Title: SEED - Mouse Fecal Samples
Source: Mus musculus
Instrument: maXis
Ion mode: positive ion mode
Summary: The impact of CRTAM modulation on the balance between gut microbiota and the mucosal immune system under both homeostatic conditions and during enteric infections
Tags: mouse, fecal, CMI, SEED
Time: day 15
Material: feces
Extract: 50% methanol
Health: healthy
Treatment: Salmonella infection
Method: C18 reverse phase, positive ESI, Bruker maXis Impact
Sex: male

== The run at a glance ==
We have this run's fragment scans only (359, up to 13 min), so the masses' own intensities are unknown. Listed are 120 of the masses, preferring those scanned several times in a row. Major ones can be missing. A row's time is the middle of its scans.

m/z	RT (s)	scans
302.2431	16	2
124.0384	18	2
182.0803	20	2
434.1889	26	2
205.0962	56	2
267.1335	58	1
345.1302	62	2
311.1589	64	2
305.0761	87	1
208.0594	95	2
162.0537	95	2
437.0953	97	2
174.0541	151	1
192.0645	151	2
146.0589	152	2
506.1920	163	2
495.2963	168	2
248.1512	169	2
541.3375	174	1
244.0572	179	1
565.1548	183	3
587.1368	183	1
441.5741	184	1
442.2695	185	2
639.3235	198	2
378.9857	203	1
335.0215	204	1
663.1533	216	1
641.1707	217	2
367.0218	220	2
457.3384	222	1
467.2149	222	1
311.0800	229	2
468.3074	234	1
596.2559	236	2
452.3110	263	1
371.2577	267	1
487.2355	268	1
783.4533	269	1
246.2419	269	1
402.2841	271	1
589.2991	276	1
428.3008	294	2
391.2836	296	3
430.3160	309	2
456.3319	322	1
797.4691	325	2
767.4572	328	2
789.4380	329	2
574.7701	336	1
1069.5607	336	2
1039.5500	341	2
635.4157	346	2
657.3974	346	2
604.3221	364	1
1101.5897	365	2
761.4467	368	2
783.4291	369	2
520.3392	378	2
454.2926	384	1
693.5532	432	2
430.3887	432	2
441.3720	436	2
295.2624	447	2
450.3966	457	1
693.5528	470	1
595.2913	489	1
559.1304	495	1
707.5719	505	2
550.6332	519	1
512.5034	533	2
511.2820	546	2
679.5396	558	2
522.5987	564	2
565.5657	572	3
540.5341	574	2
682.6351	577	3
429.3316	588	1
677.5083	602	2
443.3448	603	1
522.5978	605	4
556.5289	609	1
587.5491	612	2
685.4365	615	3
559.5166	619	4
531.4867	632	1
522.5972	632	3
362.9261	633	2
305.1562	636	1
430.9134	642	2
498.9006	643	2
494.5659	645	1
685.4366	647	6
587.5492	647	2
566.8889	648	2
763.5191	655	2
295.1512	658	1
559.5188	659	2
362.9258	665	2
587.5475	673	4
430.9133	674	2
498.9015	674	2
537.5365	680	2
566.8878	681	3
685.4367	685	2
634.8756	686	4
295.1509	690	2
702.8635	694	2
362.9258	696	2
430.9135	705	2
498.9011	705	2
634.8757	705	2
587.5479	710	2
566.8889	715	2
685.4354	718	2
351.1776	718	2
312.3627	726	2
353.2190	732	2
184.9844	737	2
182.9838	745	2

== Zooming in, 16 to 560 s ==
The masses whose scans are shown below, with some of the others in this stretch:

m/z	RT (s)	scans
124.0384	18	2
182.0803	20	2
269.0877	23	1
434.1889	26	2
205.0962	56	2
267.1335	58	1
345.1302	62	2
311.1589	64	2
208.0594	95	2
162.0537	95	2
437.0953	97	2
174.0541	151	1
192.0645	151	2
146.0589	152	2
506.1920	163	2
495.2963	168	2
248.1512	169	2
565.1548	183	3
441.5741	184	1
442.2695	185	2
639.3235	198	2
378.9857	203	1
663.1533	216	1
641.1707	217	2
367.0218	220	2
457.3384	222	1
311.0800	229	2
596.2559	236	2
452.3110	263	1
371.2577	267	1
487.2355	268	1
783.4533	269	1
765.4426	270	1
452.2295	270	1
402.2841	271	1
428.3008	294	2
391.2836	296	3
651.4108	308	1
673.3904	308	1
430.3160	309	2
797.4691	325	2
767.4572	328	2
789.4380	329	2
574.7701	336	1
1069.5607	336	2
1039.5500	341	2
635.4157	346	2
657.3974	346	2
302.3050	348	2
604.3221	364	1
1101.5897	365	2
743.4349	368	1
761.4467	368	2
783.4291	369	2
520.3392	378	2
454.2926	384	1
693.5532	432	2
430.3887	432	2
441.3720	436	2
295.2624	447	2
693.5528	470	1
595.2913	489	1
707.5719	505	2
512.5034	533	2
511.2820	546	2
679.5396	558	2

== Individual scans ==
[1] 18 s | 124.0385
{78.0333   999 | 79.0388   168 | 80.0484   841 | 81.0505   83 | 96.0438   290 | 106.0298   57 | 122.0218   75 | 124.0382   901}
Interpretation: [M+H]+, C6H5NO2, O=C(O)c1cccnc1, nicotinic acid [level 2] No standard was run, so an isomer is possible. Belongs to Pyridines and derivatives.
Peak formulas, by exact mass: m/z 124.0382 C6H6NO2+ precursor; m/z 96.0438 C5H6NO+; m/z 80.0484 C5H6N+; m/z 78.0333 C5H4N+

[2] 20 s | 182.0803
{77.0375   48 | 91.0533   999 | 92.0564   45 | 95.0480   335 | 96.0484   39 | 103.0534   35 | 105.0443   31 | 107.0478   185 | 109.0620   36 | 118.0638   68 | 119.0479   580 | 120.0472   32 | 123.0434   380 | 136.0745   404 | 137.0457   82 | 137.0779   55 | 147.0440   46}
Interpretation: Tyrosine, C9H11NO3, [M+H]+, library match (level 2). SMILES NC(Cc1ccc(O)cc1)C(=O)O Regioisomers cannot be ruled out by MS2.
Peak formulas, by exact mass: m/z 147.0440 C9H7O2+; m/z 136.0745 C8H10NO+ tyrosine immonium; m/z 123.0434 C7H7O2+; m/z 119.0479 C8H7O+; m/z 118.0638 C8H8N+; m/z 107.0478 C7H7O+ hydroxybenzyl; m/z 103.0534 C8H7+; m/z 95.0480 C6H7O+ from *c1ccc(O)cc1; m/z 91.0533 C7H7+ benzyl/tropylium; m/z 77.0375 C6H5+ phenyl

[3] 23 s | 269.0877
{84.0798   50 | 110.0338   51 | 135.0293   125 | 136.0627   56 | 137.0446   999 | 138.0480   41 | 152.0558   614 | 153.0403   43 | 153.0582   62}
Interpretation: [M+H]+ of C10H12N4O5, probably Inosine, O=c1nc[nH]c2c1ncn2C1OC(CO)C(O)C1O. Likely class: Purine nucleosides.
Peak formulas, by exact mass: m/z 153.0403 C5H5N4O2+; m/z 152.0558 C7H8N2O2+•; m/z 137.0446 C5H5N4O+ from *n1cnc2c(=O)nc[nH]c21; m/z 135.0293 C5H3N4O+ from *n1cnc2c(=O)nc[nH]c21; m/z 110.0338 C4H4N3O+; m/z 84.0798 C5H10N+
Candidates for C10H12N4O5 [M+H]+, with the chance of each: Inosine, O=c1nc[nH]c2c1ncn2C1OC(CO)C(O)C1O, p=80%; Allopurinol riboside, OCC1OC(n2ncc3c(O)ncnc32)C(O)C1O, p=4%; other, p=16%

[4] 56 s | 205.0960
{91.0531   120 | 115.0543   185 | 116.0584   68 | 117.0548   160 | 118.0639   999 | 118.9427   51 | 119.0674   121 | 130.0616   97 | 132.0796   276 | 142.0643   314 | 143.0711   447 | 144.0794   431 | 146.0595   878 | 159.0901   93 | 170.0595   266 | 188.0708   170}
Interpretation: C11H12N2O2, seen as [M+H]+. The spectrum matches Tryptophan, NC(Cc1c[nH]c2ccccc12)C(=O)O (MSI level 2).
Peak formulas, by exact mass: m/z 170.0595 C11H8NO+; m/z 159.0901 C10H11N2+ tryptophan immonium; m/z 146.0595 C9H8NO+; m/z 144.0794 C10H10N+; m/z 143.0711 C10H9N+•; m/z 142.0643 C10H8N+; m/z 132.0796 C9H10N+ from *Cc1c[nH]c2ccccc12; m/z 118.0639 C8H8N+ from *c1c[nH]c2ccccc12; m/z 115.0543 C9H7+; m/z 91.0531 C7H7+

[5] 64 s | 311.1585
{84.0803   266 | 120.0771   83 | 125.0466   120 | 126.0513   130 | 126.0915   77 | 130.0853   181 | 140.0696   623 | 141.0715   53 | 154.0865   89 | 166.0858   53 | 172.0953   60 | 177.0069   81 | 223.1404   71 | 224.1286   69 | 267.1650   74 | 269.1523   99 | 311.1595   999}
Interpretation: Likely formula C15H22N2O5 ([M+H]+, ion C15H23N2O5+). Likely class: Carboxylic acids and derivatives.
Peak formulas, by exact mass: m/z 311.1595 C15H23N2O5+ precursor; m/z 172.0953 C8H14NO3+; m/z 166.0858 C9H12NO2+; m/z 140.0696 C7H10NO2+; m/z 130.0853 C6H12NO2+; m/z 126.0915 C7H12NO+; m/z 125.0466 C6H7NO2+•; m/z 84.0803 C5H10N+
Candidates for C15H22N2O5 [M+H]+, with the chance of each: COc1cn(CCCCC(NC(C)=O)C(=O)O)c(C)cc1=O (in silico), p=7%; CCc1c(O)c(=O)ccn1CCCCC(NC(C)=O)C(=O)O (in silico), p=3%; other, p=90%

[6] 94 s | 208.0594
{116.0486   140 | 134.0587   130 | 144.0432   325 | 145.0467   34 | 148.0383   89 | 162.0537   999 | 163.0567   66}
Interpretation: Likely formula C10H9NO4 ([M+H]+, ion C10H10NO4+). Likely class: Indoles and derivatives.
Peak formulas, by exact mass: m/z 162.0537 C9H8NO2+; m/z 148.0383 C8H6NO2+; m/z 144.0432 C9H6NO+; m/z 134.0587 C8H8NO+; m/z 116.0486 C8H6N+
Candidates for C10H9NO4 [M+H]+, with the chance of each: 2-(7-hydroxy-2-oxo-1,3-dihydroindol-3-yl)acetic acid, O=C(O)CC1C(=O)Nc2c(O)cccc21, p=14%; 2-(6-hydroxy-2-oxo-1,3-dihydroindol-3-yl)acetic acid, O=C(O)CC1C(=O)Nc2cc(O)ccc21, p=5%; 2-(5-hydroxy-2-oxo-1,3-dihydroindol-3-yl)acetic acid, O=C(O)CC1C(=O)Nc2ccc(O)cc21 (in silico), p=3%; other, p=78%

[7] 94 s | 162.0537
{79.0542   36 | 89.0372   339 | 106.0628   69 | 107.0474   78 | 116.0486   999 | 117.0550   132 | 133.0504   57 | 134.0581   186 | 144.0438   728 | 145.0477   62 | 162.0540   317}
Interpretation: The ion is C9H8NO2+. Likely class: Quinolines and derivatives.
Peak formulas, by exact mass: m/z 162.0540 C9H8NO2+ precursor; m/z 144.0438 C9H6NO+; m/z 134.0581 C8H8NO+; m/z 116.0486 C8H6N+; m/z 107.0474 C7H7O+; m/z 89.0372 C7H5+

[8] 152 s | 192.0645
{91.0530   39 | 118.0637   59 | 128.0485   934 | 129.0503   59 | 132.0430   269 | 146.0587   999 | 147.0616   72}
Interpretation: [M+H]+, C10H9NO3, O=C(O)CC1C(O)=Nc2ccccc21, (2-oxo-2,3-dihydro-1H-indol-3-yl)acetic acid [level 2].
Peak formulas, by exact mass: m/z 146.0587 C9H8NO+; m/z 132.0430 C8H6NO+ from *C1C(O)=Nc2ccccc21; m/z 128.0485 C9H6N+; m/z 118.0637 C8H8N+; m/z 91.0530 C7H7+ benzyl/tropylium

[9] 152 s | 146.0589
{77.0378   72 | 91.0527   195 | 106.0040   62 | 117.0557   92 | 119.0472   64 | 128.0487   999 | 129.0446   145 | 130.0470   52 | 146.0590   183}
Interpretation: The ion is C9H8NO+. Likely class: Isoquinolines and derivatives. Possibly formed in the source.
Peak formulas, by exact mass: m/z 146.0590 C9H8NO+ precursor; m/z 128.0487 C9H6N+; m/z 119.0472 C8H7O+; m/z 91.0527 C7H7+; m/z 77.0378 C6H5+

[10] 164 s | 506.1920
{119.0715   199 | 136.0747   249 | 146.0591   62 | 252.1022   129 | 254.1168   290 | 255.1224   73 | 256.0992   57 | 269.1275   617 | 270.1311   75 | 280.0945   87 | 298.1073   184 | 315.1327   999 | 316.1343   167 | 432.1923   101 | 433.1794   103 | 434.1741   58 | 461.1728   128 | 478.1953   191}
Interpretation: Likely formula C27H27N3O7 ([M+H]+, ion C27H28N3O7+). Likely class: Carboxylic acids and derivatives.
Peak formulas, by exact mass: m/z 478.1953 C26H28N3O6+; m/z 315.1327 C17H19N2O4+; m/z 280.0945 C17H14NO3+; m/z 269.1275 C16H17N2O2+; m/z 254.1168 C16H16NO2+; m/z 146.0591 C9H8NO+; m/z 136.0747 C8H10NO+; m/z 119.0715 C8H9N+•
Candidates for C27H27N3O7 [M+H]+, with the chance of each: NC1Cc2ccc(O)c(c2)Oc2ccc(cc2)CC(C(=O)O)NC(=O)C(Cc2ccc(O)cc2)NC1=O (in silico), p=14%; NC1Cc2ccc(cc2)Oc2cc(ccc2O)CC(C(=O)O)N=C(O)C(Cc2ccc(O)cc2)N=C1O (in silico), p=3%; other, p=83%

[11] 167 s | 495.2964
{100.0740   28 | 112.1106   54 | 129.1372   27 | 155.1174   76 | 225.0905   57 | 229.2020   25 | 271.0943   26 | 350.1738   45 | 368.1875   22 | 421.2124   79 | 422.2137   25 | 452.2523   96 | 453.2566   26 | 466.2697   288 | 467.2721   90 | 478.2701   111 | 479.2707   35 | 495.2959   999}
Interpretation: Likely formula C28H38N4O4 ([M+H]+, ion C28H39N4O4+).
Peak formulas, by exact mass: m/z 495.2959 C28H39N4O4+ precursor; m/z 466.2697 C27H36N3O4+; m/z 452.2523 C26H34N3O4+; m/z 350.1738 C22H24NO3+; m/z 225.0905 C15H13O2+; m/z 155.1174 C8H15N2O+; m/z 129.1372 C7H17N2+; m/z 112.1106 C7H14N+; m/z 100.0740 C5H10NO+
Candidates for C28H38N4O4 [M+H]+, with the chance of each: O=C1CC2NCCCNCCCCN(CCCN1)C(=O)CCc1ccc(O)c(c1)Oc1ccc2cc1 (in silico), p=14%; O=C1CC2NCCCNCCCCN(CCCN1)C(=O)C(Cc1ccc(O)cc1)c1cc2ccc1O (in silico), p=3%; other, p=83%

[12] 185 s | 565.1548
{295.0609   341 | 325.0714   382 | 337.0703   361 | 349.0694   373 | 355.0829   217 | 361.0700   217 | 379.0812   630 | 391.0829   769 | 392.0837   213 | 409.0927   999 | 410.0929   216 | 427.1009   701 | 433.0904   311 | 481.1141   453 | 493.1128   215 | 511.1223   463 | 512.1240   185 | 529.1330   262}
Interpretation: C26H28O14, seen as [M+H]+. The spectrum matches Isoschaftoside, C1(O)C(c2c(O)c(C3OC(CO)C(O)C(O)C3O)c3oc(-c4ccc(O)cc4)cc(=O)c3c2O)OCC(O)C1O (MSI level 2). Could also be Schaftoside (O=c1cc(-c2ccc(O)cc2)oc2c(C3OCC(O)C(O)C3O)c(O)c(C3OC(CO)C(O)C(O)C3O)c(O)c12). Compound class: Phenylpropanoids and polyketides / Flavonoids.
Peak formulas, by exact mass: m/z 529.1330 C26H25O12+; m/z 511.1223 C26H23O11+; m/z 493.1128 C26H21O10+; m/z 433.0904 C24H17O8+; m/z 427.1009 C22H19O9+; m/z 409.0927 C15H21O13+; m/z 391.0829 C15H19O12+; m/z 379.0812 C14H19O12+; m/z 355.0829 C12H19O12+; m/z 337.0703 C19H13O6+

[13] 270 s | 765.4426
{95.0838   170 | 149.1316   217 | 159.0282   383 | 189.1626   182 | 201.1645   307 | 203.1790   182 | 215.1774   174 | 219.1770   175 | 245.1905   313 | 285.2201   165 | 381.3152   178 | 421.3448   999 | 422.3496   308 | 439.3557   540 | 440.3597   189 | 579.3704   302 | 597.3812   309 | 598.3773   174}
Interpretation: Likely formula C41H64O13 ([M+H]+, ion C41H65O13+).
Peak formulas, by exact mass: m/z 598.3773 C36H54O7+•; m/z 597.3812 C29H57O12+; m/z 579.3704 C29H55O11+; m/z 439.3557 C30H47O2+; m/z 421.3448 C30H45O+; m/z 285.2201 C20H29O+; m/z 215.1774 C16H23+; m/z 203.1790 C15H23+; m/z 189.1626 C14H21+; m/z 159.0282 C6H7O5+; m/z 149.1316 C11H17+; m/z 95.0838 C7H11+

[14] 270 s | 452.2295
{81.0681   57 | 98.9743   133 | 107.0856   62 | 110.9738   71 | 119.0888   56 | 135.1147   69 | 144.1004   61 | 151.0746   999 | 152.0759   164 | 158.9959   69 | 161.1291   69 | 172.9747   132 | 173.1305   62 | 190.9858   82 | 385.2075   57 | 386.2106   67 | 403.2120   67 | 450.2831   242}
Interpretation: Candidate ion formulas, none certain: C18H39NNaO8S+ 0.73. Top candidate: [M+Na]+ of C18H39NO8S. If C18H39NNaO8S+: assigned product ions: 173.1305 C13H17+, 172.9747 C2H5O7S+, 151.0746 C9H11O2+, 144.1004 C7H14NO2+, 135.1147 C10H15+, 119.0888 C6H15S+, 110.9738 CH3O4S+, 107.0856 C8H11+, 98.9743 H3O4S+, 81.0681 C6H9+.

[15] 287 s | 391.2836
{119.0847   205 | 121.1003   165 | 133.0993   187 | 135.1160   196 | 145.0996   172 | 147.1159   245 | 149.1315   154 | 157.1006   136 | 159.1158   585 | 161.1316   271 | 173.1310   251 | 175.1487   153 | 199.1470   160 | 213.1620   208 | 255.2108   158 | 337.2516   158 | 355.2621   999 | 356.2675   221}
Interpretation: Likely formula C24H38O4 ([M+H]+, ion C24H39O4+).
Peak formulas, by exact mass: m/z 355.2621 C24H35O2+; m/z 337.2516 C24H33O+; m/z 213.1620 C16H21+; m/z 199.1470 C15H19+; m/z 173.1310 C13H17+; m/z 161.1316 C12H17+; m/z 159.1158 C12H15+; m/z 157.1006 C12H13+; m/z 149.1315 C11H17+; m/z 147.1159 C11H15+; m/z 145.0996 C11H13+; m/z 135.1160 C10H15+; m/z 133.0993 C10H13+; m/z 121.1003 C9H13+; m/z 119.0847 C9H11+
Candidates, with the chance of each: CC(CCC(=O)O)C1CCC2C3CC(=O)C4CC(O)CCC4(C)C3CCC12C as [M+H]+, p=16%; 3beta,7beta-Dihydroxychol-5-en-24-oic Acid, CC(CCC(=O)O)C1CCC2C3C(O)C=C4CC(O)CCC4(C)C3CCC12C as [M+H]+, p=6%; Muricholic acid, CC(CCC(=O)O)C1CCC2C3C(O)C(O)C4CC(O)CCC4(C)C3CCC12C as [M+H-H2O]+, p=4%; 12alpha-hydroxy-3-oxo-5beta-cholan-24-oate, CC(CCC(=O)O)C1CCC2C3CCC4CC(=O)CCC4(C)C3CC(O)C12C as [M+H]+, p=4%; other, p=70%

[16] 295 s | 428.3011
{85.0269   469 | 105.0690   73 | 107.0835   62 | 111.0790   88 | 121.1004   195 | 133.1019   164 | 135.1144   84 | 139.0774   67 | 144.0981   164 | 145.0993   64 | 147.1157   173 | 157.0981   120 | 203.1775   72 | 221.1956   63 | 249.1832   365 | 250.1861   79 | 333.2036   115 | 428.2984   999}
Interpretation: The ion is C23H42NO6+.
Peak formulas, by exact mass: m/z 428.2984 C23H42NO6+ precursor; m/z 333.2036 C20H29O4+; m/z 249.1832 C16H25O2+; m/z 203.1775 C15H23+; m/z 147.1157 C11H15+; m/z 121.1004 C9H13+; m/z 111.0790 C7H11O+; m/z 107.0835 C8H11+; m/z 105.0690 C8H9+; m/z 85.0269 C4H5O2+

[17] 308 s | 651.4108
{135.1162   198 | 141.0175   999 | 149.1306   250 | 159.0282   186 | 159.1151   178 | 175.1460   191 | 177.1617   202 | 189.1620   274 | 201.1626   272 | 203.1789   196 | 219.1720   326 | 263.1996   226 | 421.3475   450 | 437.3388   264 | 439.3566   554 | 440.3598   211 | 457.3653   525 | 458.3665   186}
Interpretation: Best ion formula, uncertain: C36H59O10+.
Peak formulas, by exact mass: m/z 457.3653 C30H49O3+; m/z 439.3566 C30H47O2+; m/z 437.3388 C30H45O2+; m/z 421.3475 C23H49O6+; m/z 263.1996 C17H27O2+; m/z 219.1720 C15H23O+; m/z 203.1789 C15H23+; m/z 201.1626 C15H21+; m/z 189.1620 C14H21+; m/z 177.1617 C13H21+; m/z 175.1460 C13H19+; m/z 159.1151 C12H15+; m/z 159.0282 C6H7O5+; m/z 149.1306 C11H17+; m/z 141.0175 C6H5O4+; m/z 135.1162 C10H15+

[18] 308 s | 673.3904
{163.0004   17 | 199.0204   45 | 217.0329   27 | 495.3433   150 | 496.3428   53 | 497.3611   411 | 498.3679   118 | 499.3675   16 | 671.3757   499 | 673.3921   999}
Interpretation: Best ion formula, uncertain: C36H58NaO10+.
Peak formulas, by exact mass: m/z 673.3921 C36H58NaO10+ precursor; m/z 498.3679 C32H50O4+•; m/z 217.0329 C8H9O7+; m/z 199.0204 C6H8NaO6+

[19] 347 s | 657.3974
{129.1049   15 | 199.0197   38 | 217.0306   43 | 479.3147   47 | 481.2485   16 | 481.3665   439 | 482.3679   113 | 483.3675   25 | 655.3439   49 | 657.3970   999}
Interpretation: Likely formula C36H58O9 ([M+Na]+, ion C36H58NaO9+).
Peak formulas, by exact mass: m/z 657.3970 C36H58NaO9+ precursor; m/z 483.3675 C28H51O6+; m/z 479.3147 C24H47O9+; m/z 217.0306 C6H10NaO7+; m/z 199.0197 C6H8NaO6+

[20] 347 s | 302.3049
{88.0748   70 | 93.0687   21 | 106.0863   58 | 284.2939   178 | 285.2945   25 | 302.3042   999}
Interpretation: Likely formula C18H39NO2 ([M+H]+, ion C18H40NO2+).
Peak formulas, by exact mass: m/z 302.3042 C18H40NO2+ precursor; m/z 284.2939 C18H38NO+; m/z 106.0863 C4H12NO2+; m/z 93.0687 C7H9+; m/z 88.0748 C4H10NO+

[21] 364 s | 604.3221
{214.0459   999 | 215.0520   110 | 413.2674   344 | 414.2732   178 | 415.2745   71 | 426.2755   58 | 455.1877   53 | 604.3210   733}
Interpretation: Best ion formula, uncertain: C34H47NNaO7+.
Peak formulas, by exact mass: m/z 604.3210 C34H47NNaO7+ precursor; m/z 413.2674 C26H37O4+; m/z 214.0459 C10H9NNaO3+
Candidates for C34H47NO7 [M+Na]+, with the chance of each: CC(CCC(=O)O)C1CCC2C3C(O)CC4CC(OC(=O)CC5C(=O)Nc6ccccc65)CCC4(C)C3CC(O)C12C (in silico), p=23%; other, p=77%

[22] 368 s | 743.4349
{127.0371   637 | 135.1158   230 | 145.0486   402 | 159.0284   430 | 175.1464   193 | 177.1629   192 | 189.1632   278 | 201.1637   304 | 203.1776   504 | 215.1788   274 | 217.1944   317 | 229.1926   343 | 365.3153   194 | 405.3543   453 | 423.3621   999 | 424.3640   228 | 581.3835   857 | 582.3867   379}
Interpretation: Best ion formula, uncertain: C42H63O11+.
Peak formulas, by exact mass: m/z 405.3543 C23H49O5+; m/z 365.3153 C27H41+; m/z 229.1926 C17H25+; m/z 217.1944 C16H25+; m/z 215.1788 C16H23+; m/z 203.1776 C15H23+; m/z 201.1637 C15H21+; m/z 189.1632 C14H21+; m/z 177.1629 C13H21+; m/z 175.1464 C13H19+; m/z 159.0284 C6H7O5+; m/z 145.0486 C6H9O4+; m/z 135.1158 C10H15+; m/z 127.0371 C6H7O3+

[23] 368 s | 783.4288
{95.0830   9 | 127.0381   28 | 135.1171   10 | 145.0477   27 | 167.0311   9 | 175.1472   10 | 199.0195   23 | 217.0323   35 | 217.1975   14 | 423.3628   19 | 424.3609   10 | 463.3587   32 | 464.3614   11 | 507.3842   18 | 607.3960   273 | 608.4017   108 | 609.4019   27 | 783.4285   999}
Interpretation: Best ion formula, uncertain: C42H64NaO12+.
Peak formulas, by exact mass: m/z 783.4285 C42H64NaO12+ precursor; m/z 507.3842 C27H55O8+; m/z 463.3587 C25H51O7+; m/z 217.0323 C8H9O7+; m/z 199.0195 C6H8NaO6+; m/z 145.0477 C6H9O4+; m/z 127.0381 C6H7O3+
Candidates for C42H64O12 [M+Na]+, with the chance of each: CC1=C(O)C(=O)CC(OC2CC(C)(C)CC3C4=CCC5C6(C)CCC(OC7OC(C(=O)O)C(O)C(O)C7O)C(C)(CO)C6CCC5(C)C4(C)CCC23C)O1, p=10%; other, p=90%

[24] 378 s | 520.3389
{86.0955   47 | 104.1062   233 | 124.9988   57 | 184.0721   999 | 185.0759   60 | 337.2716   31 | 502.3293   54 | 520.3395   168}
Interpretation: LPC 18:2, C26H50NO7P, [M+H]+; lysophosphatidylcholine by its class-specific fragments. The chain is known only by its carbons and double bonds.
Peak formulas, by exact mass: m/z 520.3395 C26H51NO7P+ precursor; m/z 184.0721 C5H15NO4P+; m/z 124.9988 C2H6O4P+; m/z 104.1062 C5H14NO+; m/z 86.0955 C5H12N+

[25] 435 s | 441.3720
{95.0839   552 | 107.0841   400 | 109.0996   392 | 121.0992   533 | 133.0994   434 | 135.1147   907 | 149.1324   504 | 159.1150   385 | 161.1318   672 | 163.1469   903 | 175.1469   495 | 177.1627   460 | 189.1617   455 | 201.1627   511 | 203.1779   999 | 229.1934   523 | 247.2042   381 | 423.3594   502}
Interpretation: [M+H]+, C30H48O2, CC1(C)C=CC2(C)CCC3(C)C(=CCC4C5(C)CCC(O)C(C)(CO)C5CCC43C)C2C1, Soyaspongenol C [level 2]. Belongs to Lipids and lipid-like molecules > Prenol lipids.
Peak formulas, by exact mass: m/z 423.3594 C30H47O+; m/z 247.2042 C17H27O+; m/z 229.1934 C17H25+; m/z 203.1779 C15H23+; m/z 201.1627 C15H21+; m/z 189.1617 C14H21+; m/z 177.1627 C13H21+; m/z 175.1469 C13H19+; m/z 163.1469 C12H19+; m/z 161.1318 C12H17+; m/z 159.1150 C12H15+; m/z 149.1324 C11H17+; m/z 135.1147 C10H15+; m/z 133.0994 C10H13+; m/z 121.0992 C9H13+; m/z 109.0996 C8H13+; m/z 107.0841 C8H11+; m/z 95.0839 C7H11+

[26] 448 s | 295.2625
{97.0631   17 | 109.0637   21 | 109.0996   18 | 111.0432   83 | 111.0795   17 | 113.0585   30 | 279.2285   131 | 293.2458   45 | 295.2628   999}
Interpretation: The ion is C19H35O2+.
Peak formulas, by exact mass: m/z 295.2628 C19H35O2+ precursor; m/z 279.2285 C18H31O2+; m/z 113.0585 C6H9O2+; m/z 111.0795 C7H11O+; m/z 111.0432 C6H7O2+; m/z 109.0996 C8H13+; m/z 109.0637 C7H9O+; m/z 97.0631 C6H9O+

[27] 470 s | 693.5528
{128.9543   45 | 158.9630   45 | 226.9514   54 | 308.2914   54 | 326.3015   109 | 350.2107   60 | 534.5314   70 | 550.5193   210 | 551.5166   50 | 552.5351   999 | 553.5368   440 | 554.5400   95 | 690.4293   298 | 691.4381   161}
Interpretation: Reads as inorganic or metal-containing ion.

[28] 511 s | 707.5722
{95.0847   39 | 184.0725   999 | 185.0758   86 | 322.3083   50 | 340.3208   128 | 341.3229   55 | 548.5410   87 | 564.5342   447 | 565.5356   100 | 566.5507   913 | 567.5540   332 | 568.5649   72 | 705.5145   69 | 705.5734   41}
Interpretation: Best ion formula, uncertain: C38H80N2O7P+. A better scan would help confirm this.
Peak formulas, by exact mass: m/z 568.5649 C36H74NO3+; m/z 340.3208 C21H42NO2+; m/z 322.3083 C21H40NO+; m/z 184.0725 C5H15NO4P+

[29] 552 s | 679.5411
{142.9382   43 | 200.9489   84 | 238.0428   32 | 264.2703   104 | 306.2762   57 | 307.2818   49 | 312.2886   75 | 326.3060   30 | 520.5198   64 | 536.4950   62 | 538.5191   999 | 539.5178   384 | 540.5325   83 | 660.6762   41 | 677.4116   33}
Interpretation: Likely formula C36H75N2O7P ([M+H]+, ion C36H76N2O7P+). Likely class: Organic phosphoric acids and derivatives.
Peak formulas, by exact mass: m/z 540.5325 C34H70NO3+; m/z 312.2886 C19H38NO2+; m/z 306.2762 C20H36NO+

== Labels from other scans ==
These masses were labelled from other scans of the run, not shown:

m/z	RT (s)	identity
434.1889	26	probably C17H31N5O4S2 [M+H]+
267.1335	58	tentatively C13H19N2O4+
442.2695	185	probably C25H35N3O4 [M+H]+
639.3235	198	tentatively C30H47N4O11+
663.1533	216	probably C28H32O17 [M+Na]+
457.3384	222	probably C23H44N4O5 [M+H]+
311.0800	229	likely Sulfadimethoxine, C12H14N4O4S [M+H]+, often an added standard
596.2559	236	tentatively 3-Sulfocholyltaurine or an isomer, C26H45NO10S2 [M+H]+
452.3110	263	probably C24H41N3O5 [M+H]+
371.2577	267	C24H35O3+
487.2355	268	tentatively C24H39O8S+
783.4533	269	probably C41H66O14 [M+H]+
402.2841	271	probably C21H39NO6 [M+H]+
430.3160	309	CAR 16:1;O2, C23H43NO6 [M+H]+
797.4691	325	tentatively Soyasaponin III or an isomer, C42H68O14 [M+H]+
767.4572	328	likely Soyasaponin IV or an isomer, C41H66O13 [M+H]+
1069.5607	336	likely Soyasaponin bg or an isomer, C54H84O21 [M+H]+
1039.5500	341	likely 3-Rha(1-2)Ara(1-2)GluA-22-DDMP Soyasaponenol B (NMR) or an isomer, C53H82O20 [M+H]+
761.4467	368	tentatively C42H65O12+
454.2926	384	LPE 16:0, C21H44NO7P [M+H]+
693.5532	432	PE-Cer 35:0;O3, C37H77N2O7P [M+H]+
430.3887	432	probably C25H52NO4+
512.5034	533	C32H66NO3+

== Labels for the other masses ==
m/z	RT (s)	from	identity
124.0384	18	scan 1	putatively nicotinic acid, C6H5NO2 [M+H]+
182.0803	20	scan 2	putatively Tyrosine, C9H11NO3 [M+H]+
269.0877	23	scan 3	likely Inosine, C10H12N4O5 [M+H]+
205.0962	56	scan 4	putatively Tryptophan, C11H12N2O2 [M+H]+
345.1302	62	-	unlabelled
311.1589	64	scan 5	probably C15H22N2O5 [M+H]+
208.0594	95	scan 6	probably C10H9NO4 [M+H]+
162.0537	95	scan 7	C9H8NO2+
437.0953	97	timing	probably [2M+Na]+ of the molecule that gives 208.0594 (C10H9NO4)
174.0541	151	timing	probably [M+H-H2O]+ of the molecule that gives 192.0645 (putatively (2-oxo-2,3-dihydro-1H-indol-3-yl)acetic acid)
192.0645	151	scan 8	putatively (2-oxo-2,3-dihydro-1H-indol-3-yl)acetic acid, C10H9NO3 [M+H]+
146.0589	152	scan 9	C9H8NO+
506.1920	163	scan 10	probably C27H27N3O7 [M+H]+
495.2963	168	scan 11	probably C28H38N4O4 [M+H]+
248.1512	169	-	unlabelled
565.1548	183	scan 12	putatively Isoschaftoside or an isomer, C26H28O14 [M+H]+
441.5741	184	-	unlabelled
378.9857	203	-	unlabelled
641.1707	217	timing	probably [M+H]+ of the molecule that gives 663.1533 (C28H32O17)
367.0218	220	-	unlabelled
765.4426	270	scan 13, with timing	probably [M+H-H2O]+ of the molecule that gives 783.4533 (C41H66O14)
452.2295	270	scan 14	unlabelled
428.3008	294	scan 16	C23H42NO6+
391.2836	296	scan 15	probably C24H38O4 [M+H]+
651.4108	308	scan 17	tentatively C36H59O10+
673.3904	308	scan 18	tentatively C36H58NaO10+
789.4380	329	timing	probably [M+Na]+ of the molecule that gives 767.4572 (likely Soyasaponin IV or an isomer)
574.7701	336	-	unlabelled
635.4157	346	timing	probably [M+H]+ of the molecule that gives 657.3974 (C36H58O9)
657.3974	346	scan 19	probably C36H58O9 [M+Na]+
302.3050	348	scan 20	probably C18H39NO2 [M+H]+
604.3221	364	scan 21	tentatively C34H47NNaO7+
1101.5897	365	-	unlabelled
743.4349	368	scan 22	tentatively C42H63O11+
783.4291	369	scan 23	tentatively C42H64NaO12+
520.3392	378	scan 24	LPC 18:2, C26H50NO7P [M+H]+
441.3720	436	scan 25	putatively Soyaspongenol C, C30H48O2 [M+H]+
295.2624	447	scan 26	C19H35O2+
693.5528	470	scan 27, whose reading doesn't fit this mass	unlabelled
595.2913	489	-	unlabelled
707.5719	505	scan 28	tentatively C38H80N2O7P+
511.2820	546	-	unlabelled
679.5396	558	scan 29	probably C36H75N2O7P [M+H]+

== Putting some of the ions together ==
- At 95 s, 2 masses probably come from one molecule, C10H9NO4: 208.0594 [M+H]+ and 437.0953 [2M+Na]+.
- At 151 s, 2 masses probably come from one molecule, putatively (2-oxo-2,3-dihydro-1H-indol-3-yl)acetic acid (C10H9NO3): 192.0645 [M+H]+ and 174.0541 [M+H-H2O]+.
- At 216 s, 2 masses probably come from one molecule, C28H32O17: 663.1533 [M+Na]+ and 641.1707 [M+H]+.
- At 269 s, 2 masses probably come from one molecule, C41H66O14: 783.4533 [M+H]+ and 765.4426 [M+H-H2O]+.
- At 328 s, 2 masses probably come from one molecule, likely Soyasaponin IV or an isomer (C41H66O13): 767.4572 [M+H]+ and 789.4380 [M+Na]+.
- At 346 s, 2 masses probably come from one molecule, C36H58O9: 657.3974 [M+Na]+ and 635.4157 [M+H]+.